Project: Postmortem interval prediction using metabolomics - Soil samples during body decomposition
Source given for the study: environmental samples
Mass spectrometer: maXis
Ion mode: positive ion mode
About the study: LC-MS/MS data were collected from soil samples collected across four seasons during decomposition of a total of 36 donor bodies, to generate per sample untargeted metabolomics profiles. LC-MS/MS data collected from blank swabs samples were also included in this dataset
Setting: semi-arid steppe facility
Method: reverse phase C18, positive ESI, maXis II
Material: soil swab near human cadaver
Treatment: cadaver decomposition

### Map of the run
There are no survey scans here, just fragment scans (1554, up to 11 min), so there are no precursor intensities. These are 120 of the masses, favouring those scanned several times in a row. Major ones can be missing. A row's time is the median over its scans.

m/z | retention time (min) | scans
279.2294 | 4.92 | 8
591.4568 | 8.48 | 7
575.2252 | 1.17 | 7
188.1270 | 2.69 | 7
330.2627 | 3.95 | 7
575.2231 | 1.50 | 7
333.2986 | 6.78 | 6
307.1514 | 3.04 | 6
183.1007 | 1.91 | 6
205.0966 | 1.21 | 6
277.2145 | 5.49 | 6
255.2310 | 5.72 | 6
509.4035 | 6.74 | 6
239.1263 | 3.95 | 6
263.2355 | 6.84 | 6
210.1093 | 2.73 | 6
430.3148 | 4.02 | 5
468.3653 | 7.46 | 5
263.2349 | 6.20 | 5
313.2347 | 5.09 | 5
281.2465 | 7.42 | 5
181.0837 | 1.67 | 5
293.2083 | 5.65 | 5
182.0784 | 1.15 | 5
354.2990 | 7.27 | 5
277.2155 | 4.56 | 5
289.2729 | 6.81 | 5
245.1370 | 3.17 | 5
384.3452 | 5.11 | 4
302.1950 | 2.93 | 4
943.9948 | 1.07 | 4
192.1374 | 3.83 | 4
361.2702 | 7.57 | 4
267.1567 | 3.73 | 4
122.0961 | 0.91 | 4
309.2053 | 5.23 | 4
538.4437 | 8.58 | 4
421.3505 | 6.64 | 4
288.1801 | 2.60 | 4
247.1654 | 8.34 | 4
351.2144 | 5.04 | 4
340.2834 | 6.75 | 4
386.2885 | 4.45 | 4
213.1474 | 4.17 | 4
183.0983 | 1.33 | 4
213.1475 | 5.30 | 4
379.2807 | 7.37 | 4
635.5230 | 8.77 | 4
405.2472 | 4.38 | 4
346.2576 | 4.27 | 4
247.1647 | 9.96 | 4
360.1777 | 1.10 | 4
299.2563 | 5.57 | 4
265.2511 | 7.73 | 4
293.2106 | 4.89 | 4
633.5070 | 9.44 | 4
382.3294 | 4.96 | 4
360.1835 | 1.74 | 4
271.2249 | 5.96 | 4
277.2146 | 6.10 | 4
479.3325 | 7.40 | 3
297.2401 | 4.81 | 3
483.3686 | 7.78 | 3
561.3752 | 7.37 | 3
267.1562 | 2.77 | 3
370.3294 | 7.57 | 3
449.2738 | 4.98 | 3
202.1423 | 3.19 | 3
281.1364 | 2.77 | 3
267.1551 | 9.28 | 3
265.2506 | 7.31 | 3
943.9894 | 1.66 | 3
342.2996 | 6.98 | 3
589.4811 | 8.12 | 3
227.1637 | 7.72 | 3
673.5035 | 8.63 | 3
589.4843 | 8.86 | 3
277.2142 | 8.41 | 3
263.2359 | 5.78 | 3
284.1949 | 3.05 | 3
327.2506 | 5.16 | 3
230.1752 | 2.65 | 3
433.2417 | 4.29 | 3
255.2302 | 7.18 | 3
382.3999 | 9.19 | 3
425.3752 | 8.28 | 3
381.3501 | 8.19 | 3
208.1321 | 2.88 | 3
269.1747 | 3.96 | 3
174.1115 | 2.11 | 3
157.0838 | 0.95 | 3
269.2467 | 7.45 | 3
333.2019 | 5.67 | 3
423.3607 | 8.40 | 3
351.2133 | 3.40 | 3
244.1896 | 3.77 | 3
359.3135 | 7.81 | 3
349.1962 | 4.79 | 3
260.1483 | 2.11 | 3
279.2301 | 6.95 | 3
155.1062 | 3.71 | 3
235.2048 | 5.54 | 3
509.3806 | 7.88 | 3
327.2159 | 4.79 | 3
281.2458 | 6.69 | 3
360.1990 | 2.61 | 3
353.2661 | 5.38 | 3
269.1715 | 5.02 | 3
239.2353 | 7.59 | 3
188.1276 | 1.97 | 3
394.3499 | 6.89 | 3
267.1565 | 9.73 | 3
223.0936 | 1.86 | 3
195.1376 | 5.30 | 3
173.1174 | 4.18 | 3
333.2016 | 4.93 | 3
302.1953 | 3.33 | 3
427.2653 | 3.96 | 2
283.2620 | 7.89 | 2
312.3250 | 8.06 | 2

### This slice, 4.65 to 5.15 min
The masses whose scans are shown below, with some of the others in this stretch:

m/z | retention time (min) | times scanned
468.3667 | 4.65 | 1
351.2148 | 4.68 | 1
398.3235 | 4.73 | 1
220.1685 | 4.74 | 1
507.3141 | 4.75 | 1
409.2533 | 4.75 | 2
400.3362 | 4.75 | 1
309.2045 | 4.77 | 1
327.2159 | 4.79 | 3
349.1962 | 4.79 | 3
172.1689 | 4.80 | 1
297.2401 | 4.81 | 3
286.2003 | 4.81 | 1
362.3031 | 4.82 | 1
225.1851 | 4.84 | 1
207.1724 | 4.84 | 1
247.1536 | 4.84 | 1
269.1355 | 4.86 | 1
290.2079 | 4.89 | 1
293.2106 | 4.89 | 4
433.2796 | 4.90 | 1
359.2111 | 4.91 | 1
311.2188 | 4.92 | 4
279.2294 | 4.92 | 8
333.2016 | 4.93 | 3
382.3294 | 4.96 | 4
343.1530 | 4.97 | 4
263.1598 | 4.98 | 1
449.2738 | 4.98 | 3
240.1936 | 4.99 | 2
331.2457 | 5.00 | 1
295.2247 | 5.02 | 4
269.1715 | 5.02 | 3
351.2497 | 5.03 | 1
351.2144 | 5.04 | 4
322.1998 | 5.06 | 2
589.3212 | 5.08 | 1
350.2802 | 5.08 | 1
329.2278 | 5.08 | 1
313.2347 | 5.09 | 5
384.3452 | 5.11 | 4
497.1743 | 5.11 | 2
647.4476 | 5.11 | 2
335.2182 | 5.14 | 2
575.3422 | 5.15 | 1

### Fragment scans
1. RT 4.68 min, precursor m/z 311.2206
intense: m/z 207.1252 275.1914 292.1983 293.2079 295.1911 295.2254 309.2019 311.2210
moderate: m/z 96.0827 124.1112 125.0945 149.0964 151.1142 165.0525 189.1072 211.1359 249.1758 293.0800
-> Best ion formula, uncertain: C18H31O4+. This scan alone may not settle the call. Much of the strong signal is not assigned to this ion.

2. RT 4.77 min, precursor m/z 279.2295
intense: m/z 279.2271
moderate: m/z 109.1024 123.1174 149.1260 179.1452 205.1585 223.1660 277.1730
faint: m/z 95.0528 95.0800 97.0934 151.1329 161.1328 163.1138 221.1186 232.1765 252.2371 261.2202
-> Losses from the precursor: H2O to 261.2202, C4H8 to 223.1660. By mass alone: 123.1174 C9H15+. No formula scored well. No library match.

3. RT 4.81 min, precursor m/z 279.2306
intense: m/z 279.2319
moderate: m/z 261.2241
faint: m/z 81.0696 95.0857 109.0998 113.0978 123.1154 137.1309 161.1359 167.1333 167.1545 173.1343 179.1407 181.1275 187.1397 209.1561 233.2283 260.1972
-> The ion is C18H31O2+.

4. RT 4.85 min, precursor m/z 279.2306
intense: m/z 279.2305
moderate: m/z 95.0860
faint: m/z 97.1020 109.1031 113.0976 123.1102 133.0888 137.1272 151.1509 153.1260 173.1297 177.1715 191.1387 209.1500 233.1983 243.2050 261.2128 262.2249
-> Best ion formula, uncertain: C18H31O2+.

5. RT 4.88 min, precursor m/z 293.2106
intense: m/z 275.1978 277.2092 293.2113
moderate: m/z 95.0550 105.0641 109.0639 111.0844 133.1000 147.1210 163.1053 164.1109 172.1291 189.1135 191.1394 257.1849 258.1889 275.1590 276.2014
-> The ion is C18H29O3+. This scan alone may not settle the call.

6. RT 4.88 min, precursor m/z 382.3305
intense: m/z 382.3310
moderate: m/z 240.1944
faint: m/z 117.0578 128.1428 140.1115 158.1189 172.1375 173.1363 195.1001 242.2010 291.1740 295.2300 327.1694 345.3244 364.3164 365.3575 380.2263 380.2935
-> Best ion formula, uncertain: C23H44NO3+.

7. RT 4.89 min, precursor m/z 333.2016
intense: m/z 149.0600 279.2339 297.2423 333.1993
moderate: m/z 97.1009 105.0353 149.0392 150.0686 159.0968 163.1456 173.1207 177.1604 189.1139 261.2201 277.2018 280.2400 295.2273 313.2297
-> The ion is C18H30NaO4+. Another ion of the same compound would help confirm this.

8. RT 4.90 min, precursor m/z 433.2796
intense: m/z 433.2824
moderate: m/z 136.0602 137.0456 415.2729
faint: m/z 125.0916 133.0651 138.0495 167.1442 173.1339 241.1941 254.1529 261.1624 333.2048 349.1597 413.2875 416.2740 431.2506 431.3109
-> Losses from the precursor: H2O to 415.2729. Tentative formulas, best first: C23H37N4O4+, score 0.46. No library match.

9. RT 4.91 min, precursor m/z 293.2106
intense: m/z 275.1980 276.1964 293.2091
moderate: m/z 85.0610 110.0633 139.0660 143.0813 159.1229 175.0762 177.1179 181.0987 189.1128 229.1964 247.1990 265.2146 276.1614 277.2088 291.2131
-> Best ion formula, uncertain: C18H29O3+. Much of the strong signal is not assigned to this ion.

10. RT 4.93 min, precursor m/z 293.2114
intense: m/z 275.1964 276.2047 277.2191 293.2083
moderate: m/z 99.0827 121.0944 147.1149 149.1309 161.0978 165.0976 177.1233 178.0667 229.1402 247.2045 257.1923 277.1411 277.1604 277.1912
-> The ion is C18H29O3+. This scan alone may not settle the call. Much of the strong signal is not assigned to this ion.

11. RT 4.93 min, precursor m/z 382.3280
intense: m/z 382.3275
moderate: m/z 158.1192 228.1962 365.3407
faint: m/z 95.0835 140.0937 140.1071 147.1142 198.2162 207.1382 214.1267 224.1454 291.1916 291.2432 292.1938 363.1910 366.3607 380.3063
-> Best ion formula, uncertain: C23H44NO3+. This scan alone may not settle the call.

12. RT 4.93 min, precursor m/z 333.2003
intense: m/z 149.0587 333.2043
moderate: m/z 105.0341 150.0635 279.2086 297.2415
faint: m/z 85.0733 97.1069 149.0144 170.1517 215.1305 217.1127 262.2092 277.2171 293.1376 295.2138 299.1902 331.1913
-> The ion is C18H30NaO4+. Another ion of the same compound would help confirm this. (p = 0.93).
Annotated peaks:
  105.0341 C7H5O+
  333.2043 C18H30NaO4+ (precursor)

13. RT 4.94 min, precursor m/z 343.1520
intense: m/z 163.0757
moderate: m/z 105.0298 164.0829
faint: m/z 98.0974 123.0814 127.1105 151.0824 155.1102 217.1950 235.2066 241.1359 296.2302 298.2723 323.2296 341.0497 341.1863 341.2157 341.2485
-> [M+H]+ of C20H22O5; best candidate, uncertain: Di(propylene glycol) dibenzoate, CC(COCC(C)OC(=O)c1ccccc1)OC(=O)c1ccccc1. (p = 0.59).
Annotated peaks:
  127.1105 C8H15O+
  163.0757 C10H11O2+
Structure candidates for C20H22O5 [M+H]+, most likely first:
  Di(propylene glycol) dibenzoate, CC(COCC(C)OC(=O)c1ccccc1)OC(=O)c1ccccc1 (0.59)
  2-(2-benzoyloxypropoxy)propyl benzoate, CC(COC(=O)c1ccccc1)OCC(C)OC(=O)c1ccccc1 (0.05)
  not listed (0.36)

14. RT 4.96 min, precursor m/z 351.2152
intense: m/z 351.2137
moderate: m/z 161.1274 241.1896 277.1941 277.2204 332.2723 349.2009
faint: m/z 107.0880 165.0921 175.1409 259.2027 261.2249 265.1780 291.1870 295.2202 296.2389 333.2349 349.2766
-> Best ion formula, uncertain: C20H31O5+.

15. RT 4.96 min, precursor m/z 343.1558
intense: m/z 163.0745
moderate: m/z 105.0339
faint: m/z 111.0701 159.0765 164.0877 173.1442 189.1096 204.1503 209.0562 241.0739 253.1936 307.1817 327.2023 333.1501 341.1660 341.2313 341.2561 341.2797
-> Likely Di(propylene glycol) dibenzoate, CC(COCC(C)OC(=O)c1ccccc1)OC(=O)c1ccccc1 or a close isomer (C20H22O5, [M+H]+). (p = 0.72).
Annotated peaks:
  105.0339 C7H5O+
  163.0745 C10H11O2+
Structure candidates for C20H22O5 [M+H]+, most likely first:
  Di(propylene glycol) dibenzoate, CC(COCC(C)OC(=O)c1ccccc1)OC(=O)c1ccccc1 (0.43)
  2-(2-benzoyloxypropoxy)propyl benzoate, CC(COC(=O)c1ccccc1)OCC(C)OC(=O)c1ccccc1 (0.03)
  not listed (0.54)

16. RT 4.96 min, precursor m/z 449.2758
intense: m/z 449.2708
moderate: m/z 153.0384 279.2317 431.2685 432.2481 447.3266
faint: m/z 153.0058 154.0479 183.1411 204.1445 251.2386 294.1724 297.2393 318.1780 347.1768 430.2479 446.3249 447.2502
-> Losses from the precursor: NH3 to 432.2481, H2O to 431.2685. No formula scored well. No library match.

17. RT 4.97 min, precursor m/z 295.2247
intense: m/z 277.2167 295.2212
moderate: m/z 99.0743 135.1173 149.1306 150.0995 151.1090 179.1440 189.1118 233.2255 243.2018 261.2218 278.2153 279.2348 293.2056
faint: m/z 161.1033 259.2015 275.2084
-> Losses from the precursor: H2O to 277.2167. Tentative formulas, best first: C18H31O3+, score 0.93. Top candidate: [M+H]+ of C18H30O3. Assuming C18H31O3+: assigned product ions: 277.2167 C18H29O2+, 233.2255 C17H29+, 179.1440 C12H19O+, 149.1306 C11H17+, 135.1173 C10H15+. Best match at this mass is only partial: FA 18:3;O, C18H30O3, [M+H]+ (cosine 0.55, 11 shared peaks).

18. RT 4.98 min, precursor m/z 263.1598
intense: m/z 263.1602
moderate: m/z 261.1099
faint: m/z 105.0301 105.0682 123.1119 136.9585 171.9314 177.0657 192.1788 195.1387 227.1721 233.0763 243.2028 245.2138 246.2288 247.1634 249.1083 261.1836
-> Best ion formula, uncertain: C14H24NaO3+. Another ion of the same compound would help confirm this.

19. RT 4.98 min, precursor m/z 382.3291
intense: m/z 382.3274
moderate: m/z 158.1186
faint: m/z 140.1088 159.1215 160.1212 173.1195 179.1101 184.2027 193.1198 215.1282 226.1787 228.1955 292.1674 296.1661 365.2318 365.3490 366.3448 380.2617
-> Best ion formula, uncertain: C23H44NO3+. This scan alone may not settle the call.

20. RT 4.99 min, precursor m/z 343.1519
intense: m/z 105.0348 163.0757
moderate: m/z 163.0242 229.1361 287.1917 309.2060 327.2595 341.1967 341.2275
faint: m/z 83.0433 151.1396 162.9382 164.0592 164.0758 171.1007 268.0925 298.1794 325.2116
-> [M+H]+ of C20H22O5; best candidate, uncertain: Di(propylene glycol) dibenzoate, CC(COCC(C)OC(=O)c1ccccc1)OC(=O)c1ccccc1. (p = 0.52). Likely class: Benzene and substituted derivatives.
Annotated peaks:
  105.0348 C7H5O+
  163.0757 C10H11O2+
  171.1007 C9H15O3+
Structure candidates for C20H22O5 [M+H]+, most likely first:
  Di(propylene glycol) dibenzoate, CC(COCC(C)OC(=O)c1ccccc1)OC(=O)c1ccccc1 (0.52)
  2-(2-benzoyloxypropoxy)propyl benzoate, CC(COC(=O)c1ccccc1)OCC(C)OC(=O)c1ccccc1 (0.07)
  3-(3-benzoyloxypropoxy)propyl benzoate, O=C(OCCCOCCCOC(=O)c1ccccc1)c1ccccc1 (0.06)
  not listed (0.35)

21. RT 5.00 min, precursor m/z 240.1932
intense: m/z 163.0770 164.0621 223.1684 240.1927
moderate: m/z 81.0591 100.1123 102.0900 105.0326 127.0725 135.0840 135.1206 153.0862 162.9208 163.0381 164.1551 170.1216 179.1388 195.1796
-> Losses from the precursor: NH3 to 223.1684. By mass alone: 100.1123 C6H14N+. No formula scored well. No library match.

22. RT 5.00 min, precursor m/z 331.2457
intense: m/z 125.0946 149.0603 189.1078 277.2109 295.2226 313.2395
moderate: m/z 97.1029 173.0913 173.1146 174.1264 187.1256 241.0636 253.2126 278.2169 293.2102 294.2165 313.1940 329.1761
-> Best ion formula, uncertain: C18H35O5+. Another ion of the same compound would help confirm this.

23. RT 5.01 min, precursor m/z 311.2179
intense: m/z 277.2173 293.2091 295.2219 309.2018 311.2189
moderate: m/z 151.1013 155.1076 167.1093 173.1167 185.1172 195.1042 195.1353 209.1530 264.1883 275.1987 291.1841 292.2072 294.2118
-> Best ion formula, uncertain: C18H31O4+. This scan alone may not settle the call. Much of the strong signal is not assigned to this ion.

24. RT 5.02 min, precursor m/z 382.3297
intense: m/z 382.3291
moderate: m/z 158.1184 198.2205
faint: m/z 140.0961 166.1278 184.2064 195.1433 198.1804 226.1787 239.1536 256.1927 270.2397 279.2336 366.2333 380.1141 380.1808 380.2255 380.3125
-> Best ion formula, uncertain: C23H44NO3+. (p = 0.63).
Annotated peaks:
  158.1184 C8H16NO2+
  184.2064 C12H26N+
  198.2205 C13H28N+
  226.1787 C13H24NO2+
  256.1927 C14H26NO3+
  270.2397 C16H32NO2+
  279.2336 C18H31O2+
  382.3291 C23H44NO3+ (precursor)

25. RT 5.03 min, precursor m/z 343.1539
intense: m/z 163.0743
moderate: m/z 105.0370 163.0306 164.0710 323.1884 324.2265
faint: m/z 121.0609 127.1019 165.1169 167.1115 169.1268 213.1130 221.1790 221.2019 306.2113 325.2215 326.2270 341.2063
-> Likely Di(propylene glycol) dibenzoate, CC(COCC(C)OC(=O)c1ccccc1)OC(=O)c1ccccc1 or a close isomer (C20H22O5, [M+H]+). (p = 0.75).
Annotated peaks:
  163.0743 C10H11O2+
  213.1130 C11H17O4+
Structure candidates for C20H22O5 [M+H]+, most likely first:
  Di(propylene glycol) dibenzoate, CC(COCC(C)OC(=O)c1ccccc1)OC(=O)c1ccccc1 (0.43)
  2-(2-benzoyloxypropoxy)propyl benzoate, CC(COC(=O)c1ccccc1)OCC(C)OC(=O)c1ccccc1 (0.04)
  not listed (0.53)

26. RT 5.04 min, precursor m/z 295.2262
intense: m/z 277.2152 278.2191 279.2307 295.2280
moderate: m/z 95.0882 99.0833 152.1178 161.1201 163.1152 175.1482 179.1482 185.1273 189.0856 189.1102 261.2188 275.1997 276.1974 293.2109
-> The ion is C18H31O3+.

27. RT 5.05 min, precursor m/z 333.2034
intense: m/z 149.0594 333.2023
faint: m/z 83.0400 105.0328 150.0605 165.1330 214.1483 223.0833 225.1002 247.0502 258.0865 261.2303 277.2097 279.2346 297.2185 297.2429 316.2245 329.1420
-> Best ion formula, uncertain: C20H29O4+. This scan alone may not settle the call.

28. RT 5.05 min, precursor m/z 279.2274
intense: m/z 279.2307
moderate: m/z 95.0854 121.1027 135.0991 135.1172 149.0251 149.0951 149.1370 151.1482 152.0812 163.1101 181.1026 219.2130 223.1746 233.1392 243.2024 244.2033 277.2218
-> Best ion formula, uncertain: C18H31O2+. This scan alone may not settle the call.

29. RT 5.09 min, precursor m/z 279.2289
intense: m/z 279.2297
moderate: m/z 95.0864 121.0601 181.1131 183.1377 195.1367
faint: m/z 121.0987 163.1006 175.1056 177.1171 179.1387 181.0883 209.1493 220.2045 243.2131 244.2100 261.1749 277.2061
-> Best ion formula, uncertain: C18H31O2+. This scan alone may not settle the call.

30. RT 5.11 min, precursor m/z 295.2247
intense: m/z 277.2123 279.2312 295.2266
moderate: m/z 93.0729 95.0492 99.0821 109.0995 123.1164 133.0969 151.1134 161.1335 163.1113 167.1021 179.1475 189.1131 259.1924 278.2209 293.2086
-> The ion is C18H31O3+.

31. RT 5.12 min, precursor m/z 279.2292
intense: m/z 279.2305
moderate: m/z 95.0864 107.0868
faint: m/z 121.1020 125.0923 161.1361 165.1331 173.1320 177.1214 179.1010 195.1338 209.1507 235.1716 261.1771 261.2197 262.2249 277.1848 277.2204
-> Best ion formula, uncertain: C18H31O2+. This scan alone may not settle the call.

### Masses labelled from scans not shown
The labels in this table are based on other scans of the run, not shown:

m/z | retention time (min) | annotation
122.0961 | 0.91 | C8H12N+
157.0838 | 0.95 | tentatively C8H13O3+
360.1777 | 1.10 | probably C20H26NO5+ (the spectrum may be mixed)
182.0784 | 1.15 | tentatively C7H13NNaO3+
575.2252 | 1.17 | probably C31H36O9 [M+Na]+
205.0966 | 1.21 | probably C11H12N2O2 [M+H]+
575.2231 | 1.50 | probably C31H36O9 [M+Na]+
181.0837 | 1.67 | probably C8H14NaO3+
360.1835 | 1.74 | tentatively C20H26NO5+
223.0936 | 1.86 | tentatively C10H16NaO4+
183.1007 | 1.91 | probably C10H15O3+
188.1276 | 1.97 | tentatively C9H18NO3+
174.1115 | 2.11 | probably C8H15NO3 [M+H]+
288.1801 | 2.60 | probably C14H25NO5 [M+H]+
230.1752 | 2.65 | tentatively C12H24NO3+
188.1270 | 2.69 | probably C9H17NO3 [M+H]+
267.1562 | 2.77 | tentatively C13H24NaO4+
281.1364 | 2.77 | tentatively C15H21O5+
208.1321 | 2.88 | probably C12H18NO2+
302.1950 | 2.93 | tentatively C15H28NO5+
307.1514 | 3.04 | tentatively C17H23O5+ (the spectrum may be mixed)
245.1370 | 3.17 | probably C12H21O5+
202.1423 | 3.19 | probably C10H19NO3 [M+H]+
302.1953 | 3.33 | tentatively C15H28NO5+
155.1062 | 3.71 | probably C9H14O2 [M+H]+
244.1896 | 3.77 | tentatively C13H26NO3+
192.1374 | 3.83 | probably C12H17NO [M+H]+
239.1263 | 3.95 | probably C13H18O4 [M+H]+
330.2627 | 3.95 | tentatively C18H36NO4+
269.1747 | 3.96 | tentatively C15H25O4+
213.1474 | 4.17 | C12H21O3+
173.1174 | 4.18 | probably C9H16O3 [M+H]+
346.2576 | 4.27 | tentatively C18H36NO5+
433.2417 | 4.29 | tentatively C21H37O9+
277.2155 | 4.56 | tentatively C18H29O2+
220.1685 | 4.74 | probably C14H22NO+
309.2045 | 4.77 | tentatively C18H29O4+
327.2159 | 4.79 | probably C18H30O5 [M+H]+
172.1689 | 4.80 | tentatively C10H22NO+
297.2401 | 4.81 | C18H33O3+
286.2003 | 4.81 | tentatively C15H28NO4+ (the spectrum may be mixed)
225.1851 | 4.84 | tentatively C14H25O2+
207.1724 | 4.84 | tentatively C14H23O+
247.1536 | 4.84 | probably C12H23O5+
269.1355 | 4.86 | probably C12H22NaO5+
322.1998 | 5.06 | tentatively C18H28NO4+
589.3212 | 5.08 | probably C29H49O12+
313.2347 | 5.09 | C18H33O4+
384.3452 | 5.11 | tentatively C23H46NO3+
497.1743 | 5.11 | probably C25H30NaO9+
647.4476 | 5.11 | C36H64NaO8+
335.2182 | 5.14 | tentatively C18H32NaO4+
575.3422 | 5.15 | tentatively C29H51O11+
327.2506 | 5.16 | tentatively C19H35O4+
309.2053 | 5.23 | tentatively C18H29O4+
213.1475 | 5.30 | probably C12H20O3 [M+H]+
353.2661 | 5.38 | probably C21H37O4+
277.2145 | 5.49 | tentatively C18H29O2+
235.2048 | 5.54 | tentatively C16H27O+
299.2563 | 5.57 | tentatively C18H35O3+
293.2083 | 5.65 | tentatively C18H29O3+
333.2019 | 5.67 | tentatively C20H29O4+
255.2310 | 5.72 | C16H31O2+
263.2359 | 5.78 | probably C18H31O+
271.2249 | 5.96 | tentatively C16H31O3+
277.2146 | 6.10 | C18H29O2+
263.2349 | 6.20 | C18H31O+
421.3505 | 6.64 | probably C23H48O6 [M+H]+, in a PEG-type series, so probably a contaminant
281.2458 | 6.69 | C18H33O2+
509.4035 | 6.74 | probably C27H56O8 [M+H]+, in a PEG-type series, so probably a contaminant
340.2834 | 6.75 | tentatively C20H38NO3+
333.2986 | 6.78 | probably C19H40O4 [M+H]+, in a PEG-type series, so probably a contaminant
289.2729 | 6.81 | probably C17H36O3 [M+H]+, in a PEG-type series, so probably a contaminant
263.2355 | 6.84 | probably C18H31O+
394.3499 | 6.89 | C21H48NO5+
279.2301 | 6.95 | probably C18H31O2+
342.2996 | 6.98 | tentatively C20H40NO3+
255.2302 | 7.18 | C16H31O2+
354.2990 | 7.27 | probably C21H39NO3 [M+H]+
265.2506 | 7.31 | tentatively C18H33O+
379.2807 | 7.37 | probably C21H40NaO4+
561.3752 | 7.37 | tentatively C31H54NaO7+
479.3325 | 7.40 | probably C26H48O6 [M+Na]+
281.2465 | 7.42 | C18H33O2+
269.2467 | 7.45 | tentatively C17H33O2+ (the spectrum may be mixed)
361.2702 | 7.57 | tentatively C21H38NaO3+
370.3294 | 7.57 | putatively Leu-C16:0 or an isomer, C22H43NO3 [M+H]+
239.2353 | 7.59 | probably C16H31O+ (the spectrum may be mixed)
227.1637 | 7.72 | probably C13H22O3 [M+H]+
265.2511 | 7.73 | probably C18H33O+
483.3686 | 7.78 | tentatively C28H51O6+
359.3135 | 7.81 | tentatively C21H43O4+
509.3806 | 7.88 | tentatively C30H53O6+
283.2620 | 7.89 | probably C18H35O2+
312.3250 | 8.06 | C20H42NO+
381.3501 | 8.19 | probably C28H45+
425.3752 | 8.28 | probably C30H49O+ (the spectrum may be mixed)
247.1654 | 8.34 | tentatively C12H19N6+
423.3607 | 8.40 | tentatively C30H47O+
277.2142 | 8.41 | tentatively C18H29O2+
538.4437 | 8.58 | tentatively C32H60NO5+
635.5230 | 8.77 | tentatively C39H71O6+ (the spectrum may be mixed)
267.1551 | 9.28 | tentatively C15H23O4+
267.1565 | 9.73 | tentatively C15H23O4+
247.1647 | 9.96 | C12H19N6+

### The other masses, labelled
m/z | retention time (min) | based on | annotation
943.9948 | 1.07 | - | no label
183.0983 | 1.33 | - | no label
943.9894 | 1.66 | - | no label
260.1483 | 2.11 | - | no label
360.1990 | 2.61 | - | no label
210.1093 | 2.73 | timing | probably [M+Na]+ of the molecule that gives 188.1270 (C9H17NO3)
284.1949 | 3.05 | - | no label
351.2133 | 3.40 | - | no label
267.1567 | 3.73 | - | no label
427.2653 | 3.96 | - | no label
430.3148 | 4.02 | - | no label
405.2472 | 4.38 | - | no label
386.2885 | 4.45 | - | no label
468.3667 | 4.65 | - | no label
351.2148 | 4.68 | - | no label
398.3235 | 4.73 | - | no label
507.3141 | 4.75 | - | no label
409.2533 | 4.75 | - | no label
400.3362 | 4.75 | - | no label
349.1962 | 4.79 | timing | probably [M+Na]+ of the molecule that gives 327.2159 (C18H30O5)
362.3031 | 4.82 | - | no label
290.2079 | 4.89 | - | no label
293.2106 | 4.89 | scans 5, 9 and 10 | probably C18H29O3+
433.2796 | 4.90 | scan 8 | no label
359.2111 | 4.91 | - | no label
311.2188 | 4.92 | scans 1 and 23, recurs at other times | tentatively C18H31O4+ (the spectrum may be mixed) (perhaps background, or a peak's tail)
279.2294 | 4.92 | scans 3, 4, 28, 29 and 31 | probably C18H31O2+
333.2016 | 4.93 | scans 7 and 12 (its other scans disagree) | probably C18H30NaO4+
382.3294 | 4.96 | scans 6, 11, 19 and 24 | tentatively C23H44NO3+
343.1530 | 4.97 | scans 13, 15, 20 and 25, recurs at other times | likely Di(propylene glycol) dibenzoate or an isomer, C20H22O5 [M+H]+, usually a lab contaminant (perhaps background, or a peak's tail)
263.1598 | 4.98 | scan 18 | tentatively C14H24NaO3+
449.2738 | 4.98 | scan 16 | no label
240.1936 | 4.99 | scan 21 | no label
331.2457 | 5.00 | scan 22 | tentatively C18H35O5+
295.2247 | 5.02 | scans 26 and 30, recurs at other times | probably C18H31O3+ (perhaps background, or a peak's tail)
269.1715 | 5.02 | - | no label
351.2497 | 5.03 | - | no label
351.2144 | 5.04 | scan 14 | tentatively C20H31O5+
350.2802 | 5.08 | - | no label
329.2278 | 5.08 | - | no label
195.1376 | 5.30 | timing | probably [M+H-H2O]+ of the molecule that gives 213.1475 (C12H20O3)
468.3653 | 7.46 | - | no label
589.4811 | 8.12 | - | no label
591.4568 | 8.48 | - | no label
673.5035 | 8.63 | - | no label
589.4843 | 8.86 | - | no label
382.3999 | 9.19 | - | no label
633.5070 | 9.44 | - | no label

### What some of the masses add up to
- At 2.69 min, 2 masses probably come from one molecule, C9H17NO3: 188.1270 [M+H]+ and 210.1093 [M+Na]+.
- At 4.79 min, 2 masses probably come from one molecule, C18H30O5: 327.2159 [M+H]+ and 349.1962 [M+Na]+.
- At 5.30 min, 2 masses probably come from one molecule, C12H20O3: 213.1475 [M+H]+ and 195.1376 [M+H-H2O]+.